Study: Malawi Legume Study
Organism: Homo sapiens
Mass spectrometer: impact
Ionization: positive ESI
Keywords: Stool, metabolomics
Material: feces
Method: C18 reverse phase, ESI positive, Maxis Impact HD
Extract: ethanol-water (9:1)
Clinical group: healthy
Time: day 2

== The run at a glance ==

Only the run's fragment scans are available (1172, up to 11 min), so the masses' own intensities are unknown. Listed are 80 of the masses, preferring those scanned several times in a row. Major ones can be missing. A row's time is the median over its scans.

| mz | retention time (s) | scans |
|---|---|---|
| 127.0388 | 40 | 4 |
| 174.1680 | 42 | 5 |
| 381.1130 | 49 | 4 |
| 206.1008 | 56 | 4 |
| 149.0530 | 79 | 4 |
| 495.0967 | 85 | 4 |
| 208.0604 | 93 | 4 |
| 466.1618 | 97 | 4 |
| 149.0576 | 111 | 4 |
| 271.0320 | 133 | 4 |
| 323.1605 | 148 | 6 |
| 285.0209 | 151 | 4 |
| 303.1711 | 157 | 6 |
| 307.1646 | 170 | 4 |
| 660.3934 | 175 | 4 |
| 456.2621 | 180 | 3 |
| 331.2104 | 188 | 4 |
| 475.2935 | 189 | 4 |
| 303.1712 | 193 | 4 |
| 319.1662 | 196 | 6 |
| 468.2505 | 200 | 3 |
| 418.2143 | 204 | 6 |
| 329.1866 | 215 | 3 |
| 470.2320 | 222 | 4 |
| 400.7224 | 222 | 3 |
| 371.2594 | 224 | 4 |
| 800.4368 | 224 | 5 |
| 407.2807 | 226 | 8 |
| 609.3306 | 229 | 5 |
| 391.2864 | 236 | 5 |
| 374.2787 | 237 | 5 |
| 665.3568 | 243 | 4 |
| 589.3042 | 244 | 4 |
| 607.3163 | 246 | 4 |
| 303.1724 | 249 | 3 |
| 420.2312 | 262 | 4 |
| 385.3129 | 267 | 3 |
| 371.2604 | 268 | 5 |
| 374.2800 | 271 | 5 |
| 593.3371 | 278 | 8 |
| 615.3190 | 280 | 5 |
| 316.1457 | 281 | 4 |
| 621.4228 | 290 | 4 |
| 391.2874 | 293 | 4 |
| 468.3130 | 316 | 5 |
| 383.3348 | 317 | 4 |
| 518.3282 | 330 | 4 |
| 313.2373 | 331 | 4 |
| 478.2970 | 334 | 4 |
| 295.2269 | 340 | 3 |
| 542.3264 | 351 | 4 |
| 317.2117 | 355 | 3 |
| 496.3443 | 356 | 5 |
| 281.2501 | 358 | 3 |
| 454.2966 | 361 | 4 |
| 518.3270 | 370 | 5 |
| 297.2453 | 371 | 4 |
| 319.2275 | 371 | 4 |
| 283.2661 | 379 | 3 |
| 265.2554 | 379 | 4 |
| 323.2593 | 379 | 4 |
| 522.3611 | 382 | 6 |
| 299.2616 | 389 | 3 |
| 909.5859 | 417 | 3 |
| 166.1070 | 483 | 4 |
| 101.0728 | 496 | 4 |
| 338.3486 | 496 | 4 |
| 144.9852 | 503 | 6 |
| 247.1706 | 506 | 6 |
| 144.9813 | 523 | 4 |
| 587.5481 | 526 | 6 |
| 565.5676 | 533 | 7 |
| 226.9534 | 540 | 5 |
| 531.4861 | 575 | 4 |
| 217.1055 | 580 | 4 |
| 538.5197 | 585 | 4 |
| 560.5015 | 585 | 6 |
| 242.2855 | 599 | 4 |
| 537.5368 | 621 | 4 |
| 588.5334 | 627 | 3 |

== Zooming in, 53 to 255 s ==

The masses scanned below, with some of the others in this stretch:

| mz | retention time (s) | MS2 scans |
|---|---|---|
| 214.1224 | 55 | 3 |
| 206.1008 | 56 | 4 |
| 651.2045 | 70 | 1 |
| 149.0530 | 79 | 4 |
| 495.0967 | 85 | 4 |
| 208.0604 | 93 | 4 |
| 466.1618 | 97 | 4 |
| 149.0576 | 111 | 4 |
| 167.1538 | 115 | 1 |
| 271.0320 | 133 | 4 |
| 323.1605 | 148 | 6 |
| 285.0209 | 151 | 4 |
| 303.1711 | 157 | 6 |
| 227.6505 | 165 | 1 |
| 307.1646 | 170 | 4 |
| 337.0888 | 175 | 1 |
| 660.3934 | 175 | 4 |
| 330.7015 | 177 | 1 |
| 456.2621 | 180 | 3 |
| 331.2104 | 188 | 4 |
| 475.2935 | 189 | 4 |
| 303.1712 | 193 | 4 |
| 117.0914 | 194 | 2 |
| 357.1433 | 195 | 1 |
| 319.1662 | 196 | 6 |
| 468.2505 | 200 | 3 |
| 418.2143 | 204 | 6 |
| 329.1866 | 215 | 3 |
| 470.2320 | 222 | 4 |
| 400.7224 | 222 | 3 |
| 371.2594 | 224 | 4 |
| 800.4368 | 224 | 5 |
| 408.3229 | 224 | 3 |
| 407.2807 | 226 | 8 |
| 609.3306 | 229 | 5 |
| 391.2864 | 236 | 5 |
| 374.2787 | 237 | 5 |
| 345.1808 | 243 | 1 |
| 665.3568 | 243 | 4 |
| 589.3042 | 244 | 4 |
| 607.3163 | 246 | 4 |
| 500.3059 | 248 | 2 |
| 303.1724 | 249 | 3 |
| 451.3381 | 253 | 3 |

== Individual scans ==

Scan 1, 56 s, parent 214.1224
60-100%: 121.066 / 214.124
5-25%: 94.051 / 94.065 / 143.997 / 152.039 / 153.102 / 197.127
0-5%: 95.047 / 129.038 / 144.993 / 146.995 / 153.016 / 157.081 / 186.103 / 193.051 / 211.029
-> Ion formula probably C14H16NO+. Confidence 0.77.
Ranked candidates for C14H15NO [M+H]+:
  N-[(4-methoxyphenyl)methyl]aniline, COc1ccc(CNc2ccccc2)cc1 0.13
  not listed 0.87
Peak assignments:
  94.065 C6H8N+
  121.066 C8H9O+ (loss of C6H7N)
  214.124 C14H16NO+ precursor

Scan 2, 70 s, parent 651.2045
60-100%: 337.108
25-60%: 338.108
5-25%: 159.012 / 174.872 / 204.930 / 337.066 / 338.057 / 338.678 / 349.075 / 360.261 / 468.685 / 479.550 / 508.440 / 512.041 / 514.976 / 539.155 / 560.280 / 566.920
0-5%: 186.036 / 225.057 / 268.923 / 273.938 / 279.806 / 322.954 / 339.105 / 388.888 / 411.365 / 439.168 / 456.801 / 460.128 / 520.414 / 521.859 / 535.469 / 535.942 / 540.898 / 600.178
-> Ion formula probably C32H36NaO13+. Confidence 0.53.
Peak assignments:
  337.108 C20H17O5+

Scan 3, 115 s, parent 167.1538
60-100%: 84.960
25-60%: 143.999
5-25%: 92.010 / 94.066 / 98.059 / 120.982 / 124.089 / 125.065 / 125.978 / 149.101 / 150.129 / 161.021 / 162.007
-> Reads as inorganic or metal-containing ion. A better scan would help confirm this. Confidence 0.70.

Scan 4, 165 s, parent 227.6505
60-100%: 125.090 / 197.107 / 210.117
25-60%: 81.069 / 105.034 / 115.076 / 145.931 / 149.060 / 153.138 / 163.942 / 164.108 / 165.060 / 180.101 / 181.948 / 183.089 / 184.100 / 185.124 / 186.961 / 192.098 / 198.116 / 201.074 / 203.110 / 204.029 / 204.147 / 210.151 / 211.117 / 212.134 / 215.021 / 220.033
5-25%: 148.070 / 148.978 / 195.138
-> No formula scored well. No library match.

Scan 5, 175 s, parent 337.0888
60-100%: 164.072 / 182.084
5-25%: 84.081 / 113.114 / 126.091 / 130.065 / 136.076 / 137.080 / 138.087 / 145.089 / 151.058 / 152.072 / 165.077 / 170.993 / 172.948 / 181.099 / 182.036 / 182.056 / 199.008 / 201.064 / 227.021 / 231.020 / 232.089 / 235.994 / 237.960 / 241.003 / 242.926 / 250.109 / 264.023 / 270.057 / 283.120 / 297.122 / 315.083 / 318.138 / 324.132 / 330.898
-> Low-mass fragments fit 152.072 C8H10NO2+, 130.065 C9H8N+, 84.081 C5H10N+. No formula scored well. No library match.

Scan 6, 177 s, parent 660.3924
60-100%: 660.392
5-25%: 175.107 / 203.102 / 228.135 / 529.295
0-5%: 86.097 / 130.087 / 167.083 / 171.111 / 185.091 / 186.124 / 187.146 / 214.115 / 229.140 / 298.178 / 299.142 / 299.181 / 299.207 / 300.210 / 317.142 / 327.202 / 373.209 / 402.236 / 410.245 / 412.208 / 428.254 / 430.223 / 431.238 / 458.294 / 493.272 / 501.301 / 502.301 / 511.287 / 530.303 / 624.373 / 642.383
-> Mass differences fit H2O to 642.383, 2 H2O to 624.373. Low-mass fragments fit 130.087 C6H12NO2+, 86.097 C5H12N+. No formula scored well. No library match.

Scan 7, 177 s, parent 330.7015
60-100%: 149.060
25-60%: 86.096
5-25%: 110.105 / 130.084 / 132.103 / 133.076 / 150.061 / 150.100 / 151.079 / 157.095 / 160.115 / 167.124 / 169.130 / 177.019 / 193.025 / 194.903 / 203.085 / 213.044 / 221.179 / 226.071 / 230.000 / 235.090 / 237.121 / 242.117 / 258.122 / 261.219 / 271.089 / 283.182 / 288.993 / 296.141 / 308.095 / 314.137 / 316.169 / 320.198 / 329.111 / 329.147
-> Low-mass fragments fit 86.096 C5H12N+. No formula scored well. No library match.

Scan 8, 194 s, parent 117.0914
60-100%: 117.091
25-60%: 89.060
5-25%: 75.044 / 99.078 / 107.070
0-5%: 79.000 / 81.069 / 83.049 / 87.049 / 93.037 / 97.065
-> C6H13O2+; most likely C6H12O2 as [M+H]+. No structure assigned. Confidence 0.94.
Ranked candidates for C6H12O2 [M+H]+:
  hexanoate, CCCCCC(=O)O 0.37
  4-Methylvaleric acid, CC(C)CCC(=O)O 0.07
  2-Methylvaleric Acid, CCCC(C)C(=O)O 0.04
  2,2-dimethylbutyric acid, CCC(C)(C)C(=O)O 0.03
  2-ethylbutyric acid, CCC(CC)C(=O)O 0.03
  not listed 0.46
Peak assignments:
  75.044 C3H7O2+ (loss of C3H6)
  81.069 C6H9+ (loss of 2 H2O)
  83.049 C5H7O+
  89.060 C4H9O2+ (loss of C2H4)
  117.091 C6H13O2+ precursor

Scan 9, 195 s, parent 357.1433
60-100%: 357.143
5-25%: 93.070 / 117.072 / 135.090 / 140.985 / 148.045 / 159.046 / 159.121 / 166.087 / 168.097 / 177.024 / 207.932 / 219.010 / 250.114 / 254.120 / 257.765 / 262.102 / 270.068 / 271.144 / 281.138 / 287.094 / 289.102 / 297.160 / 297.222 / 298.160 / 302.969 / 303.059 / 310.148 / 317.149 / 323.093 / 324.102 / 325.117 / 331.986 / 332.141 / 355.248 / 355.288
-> Ion formula probably C17H22N2NaO5+. This ion alone may not settle the call.

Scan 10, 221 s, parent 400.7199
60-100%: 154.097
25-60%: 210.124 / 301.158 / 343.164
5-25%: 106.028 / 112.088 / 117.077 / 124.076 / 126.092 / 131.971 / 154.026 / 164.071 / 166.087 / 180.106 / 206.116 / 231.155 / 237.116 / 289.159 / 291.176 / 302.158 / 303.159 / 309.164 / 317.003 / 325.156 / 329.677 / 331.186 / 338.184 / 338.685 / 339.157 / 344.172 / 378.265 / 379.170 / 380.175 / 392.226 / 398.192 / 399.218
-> Low-mass fragments fit 126.092 C7H12NO+. No formula scored well. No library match.

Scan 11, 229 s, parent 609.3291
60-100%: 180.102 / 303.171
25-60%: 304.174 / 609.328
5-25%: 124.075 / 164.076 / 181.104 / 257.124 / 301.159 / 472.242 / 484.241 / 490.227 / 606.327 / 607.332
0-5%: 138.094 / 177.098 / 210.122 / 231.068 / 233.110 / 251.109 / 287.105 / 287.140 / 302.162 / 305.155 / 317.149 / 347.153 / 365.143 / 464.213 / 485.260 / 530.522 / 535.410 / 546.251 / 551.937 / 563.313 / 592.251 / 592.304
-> C33H45N4O7+; most likely C33H44N4O7 as [M+H]+. No structure assigned. Confidence 0.92.
Ranked candidates for C33H44N4O7 [M+H]+:
  CCC1=C(C)C(Cc2[nH]c(Cc3[nH]c(CC4NC(=O)C(C)=C4CCO)c(C)c3CCC(=O)O)c(CCC(=O)O)c2C)NC1=O 0.12
  CCC1C(=O)NC(Cc2[nH]c(Cc3[nH]c(C=C4NC(=O)C(C)C4CC)c(C)c3CCC(=O)O)c(CCC(=O)O)c2C)C1=CO 0.03
  not listed 0.85
Peak assignments:
  124.075 C7H10NO+
  180.102 C10H14NO2+
  257.124 C10H17N4O4+
  301.159 C22H21O+
  303.171 C17H23N2O3+
  365.143 C16H21N4O6+
  472.242 C25H34N3O6+
  484.241 C26H34N3O6+
  609.328 C33H45N4O7+ precursor

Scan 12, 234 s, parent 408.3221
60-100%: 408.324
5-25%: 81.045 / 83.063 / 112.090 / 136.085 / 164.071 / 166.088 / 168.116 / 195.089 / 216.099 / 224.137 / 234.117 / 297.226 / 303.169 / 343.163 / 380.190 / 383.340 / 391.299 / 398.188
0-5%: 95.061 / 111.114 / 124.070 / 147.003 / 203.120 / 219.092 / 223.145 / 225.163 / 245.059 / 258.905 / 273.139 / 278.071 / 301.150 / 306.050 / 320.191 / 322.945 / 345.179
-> Ion formula probably C23H42N3O3+. A better scan would help confirm this.

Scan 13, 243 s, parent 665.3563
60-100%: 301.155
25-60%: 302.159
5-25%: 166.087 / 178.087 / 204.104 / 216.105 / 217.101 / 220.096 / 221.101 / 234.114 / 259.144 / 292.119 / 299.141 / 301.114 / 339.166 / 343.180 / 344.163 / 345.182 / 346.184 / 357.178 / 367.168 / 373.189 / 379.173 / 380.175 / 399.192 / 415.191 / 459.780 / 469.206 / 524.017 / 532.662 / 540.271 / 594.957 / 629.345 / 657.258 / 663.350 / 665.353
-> [M+H]+ of C37H44N8O4; best candidate, uncertain: Fenebrutinib, CC1CN(C2COC2)CCN1c1ccc(Nc2cc(-c3ccnc(N4CCn5c(cc6c5CC(C)(C)C6)C4=O)c3CO)cn(C)c2=O)nc1. A better scan would help confirm this. Confidence 0.51.
Ranked candidates for C37H44N8O4 [M+H]+:
  Fenebrutinib, CC1CN(C2COC2)CCN1c1ccc(Nc2cc(-c3ccnc(N4CCn5c(cc6c5CC(C)(C)C6)C4=O)c3CO)cn(C)c2=O)nc1 0.51
  not listed 0.49
Peak assignments:
  166.087 C9H12NO2+
  178.087 C10H12NO2+
  204.104 C12H14NO2+
  217.101 C17H13+
  220.096 C12H14NO3+
  234.114 C13H16NO3+
  259.144 C15H19N2O2+
  292.119 C16H14N5O+
  301.114 C12H13N8O2+
  301.155 C17H21N2O3+
  339.166 C16H19N8O+
  343.180 C23H23N2O+
  540.271 C30H34N7O3+

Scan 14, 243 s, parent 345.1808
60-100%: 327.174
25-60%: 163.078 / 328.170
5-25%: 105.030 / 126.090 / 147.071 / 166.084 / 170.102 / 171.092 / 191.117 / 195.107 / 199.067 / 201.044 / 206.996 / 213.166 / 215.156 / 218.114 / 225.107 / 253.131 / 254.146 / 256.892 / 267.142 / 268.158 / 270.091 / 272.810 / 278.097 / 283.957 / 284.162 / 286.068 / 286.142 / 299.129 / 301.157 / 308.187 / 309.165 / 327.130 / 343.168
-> Ion formula probably C19H25N2O4+. Some main peaks are unassigned, so the spectrum may be mixed.

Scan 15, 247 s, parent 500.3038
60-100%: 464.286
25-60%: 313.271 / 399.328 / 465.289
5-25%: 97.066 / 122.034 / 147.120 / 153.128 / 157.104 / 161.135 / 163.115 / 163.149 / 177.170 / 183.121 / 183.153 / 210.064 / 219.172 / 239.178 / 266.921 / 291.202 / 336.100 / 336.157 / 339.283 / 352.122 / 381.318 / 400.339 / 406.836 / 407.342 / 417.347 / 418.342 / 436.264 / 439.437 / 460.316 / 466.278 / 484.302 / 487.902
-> [M+H]+ of C26H45NO6S; a weak lead is Taurodeoxycholic acid, CC(CCC(=O)NCCS(=O)(=O)O)C1CCC2C3CCC4CC(O)CCC4(C)C3CC(O)C12C or something close to it.

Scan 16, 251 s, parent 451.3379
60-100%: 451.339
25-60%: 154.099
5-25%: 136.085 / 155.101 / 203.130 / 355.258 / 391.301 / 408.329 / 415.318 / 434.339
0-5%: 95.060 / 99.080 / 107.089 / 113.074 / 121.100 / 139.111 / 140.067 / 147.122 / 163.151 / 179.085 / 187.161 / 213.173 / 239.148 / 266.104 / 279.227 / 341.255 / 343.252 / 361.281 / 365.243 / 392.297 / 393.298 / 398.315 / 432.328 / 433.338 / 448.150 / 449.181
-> Mass differences fit 2 H2O to 415.318, HNCO to 408.329. Low-mass fragments fit 95.060 C5H7N2+. No formula scored well. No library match.

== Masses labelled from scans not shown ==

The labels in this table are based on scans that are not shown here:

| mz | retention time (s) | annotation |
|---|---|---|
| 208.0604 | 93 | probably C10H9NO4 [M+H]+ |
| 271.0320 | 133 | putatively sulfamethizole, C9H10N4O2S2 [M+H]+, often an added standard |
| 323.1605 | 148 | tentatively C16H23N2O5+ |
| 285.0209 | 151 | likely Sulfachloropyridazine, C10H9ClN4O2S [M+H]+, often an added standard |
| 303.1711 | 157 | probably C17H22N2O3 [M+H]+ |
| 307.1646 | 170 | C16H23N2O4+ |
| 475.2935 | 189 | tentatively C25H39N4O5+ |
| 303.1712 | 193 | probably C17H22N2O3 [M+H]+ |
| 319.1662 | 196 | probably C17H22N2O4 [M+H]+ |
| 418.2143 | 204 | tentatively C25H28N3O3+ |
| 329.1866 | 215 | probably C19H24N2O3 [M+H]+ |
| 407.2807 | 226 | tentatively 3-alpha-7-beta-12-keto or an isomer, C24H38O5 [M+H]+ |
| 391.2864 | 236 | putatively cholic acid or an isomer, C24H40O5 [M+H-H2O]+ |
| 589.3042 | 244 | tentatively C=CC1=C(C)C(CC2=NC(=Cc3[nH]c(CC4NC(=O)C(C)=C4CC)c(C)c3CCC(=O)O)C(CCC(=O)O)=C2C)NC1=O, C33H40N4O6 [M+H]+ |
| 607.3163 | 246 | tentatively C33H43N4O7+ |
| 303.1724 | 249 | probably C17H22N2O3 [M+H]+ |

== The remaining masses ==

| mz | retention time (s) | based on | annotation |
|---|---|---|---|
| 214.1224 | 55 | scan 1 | tentatively C14H16NO+ |
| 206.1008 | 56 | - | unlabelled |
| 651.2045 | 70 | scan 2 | tentatively C32H36NaO13+ |
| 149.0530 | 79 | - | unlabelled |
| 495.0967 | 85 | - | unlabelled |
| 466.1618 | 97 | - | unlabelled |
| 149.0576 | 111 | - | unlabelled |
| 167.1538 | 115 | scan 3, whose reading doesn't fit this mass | unlabelled |
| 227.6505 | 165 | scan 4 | unlabelled |
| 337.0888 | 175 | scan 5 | unlabelled |
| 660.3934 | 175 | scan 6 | unlabelled |
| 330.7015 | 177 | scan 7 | unlabelled |
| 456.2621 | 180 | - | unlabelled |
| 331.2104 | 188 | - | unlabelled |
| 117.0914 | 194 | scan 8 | probably C6H12O2 [M+H]+ |
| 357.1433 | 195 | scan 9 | tentatively C17H22N2NaO5+ |
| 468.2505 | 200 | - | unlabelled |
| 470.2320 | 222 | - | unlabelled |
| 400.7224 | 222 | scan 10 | unlabelled |
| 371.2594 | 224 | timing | probably [M+H-2H2O]+ of the molecule that gives 407.2807 (tentatively 3-alpha-7-beta-12-keto or an isomer) |
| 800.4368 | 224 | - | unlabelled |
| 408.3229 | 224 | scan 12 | tentatively C23H42N3O3+ |
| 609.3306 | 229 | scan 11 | probably C33H44N4O7 [M+H]+ |
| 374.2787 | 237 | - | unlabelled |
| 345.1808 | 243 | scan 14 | tentatively C19H25N2O4+ (the spectrum may be mixed) |
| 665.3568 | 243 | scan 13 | tentatively Fenebrutinib, C37H44N8O4 [M+H]+ |
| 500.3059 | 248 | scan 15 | tentatively Taurodeoxycholic acid or an isomer, C26H45NO6S [M+H]+ |
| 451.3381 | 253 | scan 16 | unlabelled |

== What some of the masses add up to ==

- At 226 s, 2 masses probably come from one molecule, tentatively 3-alpha-7-beta-12-keto or an isomer (C24H38O5): 407.2807 [M+H]+ and 371.2594 [M+H-2H2O]+.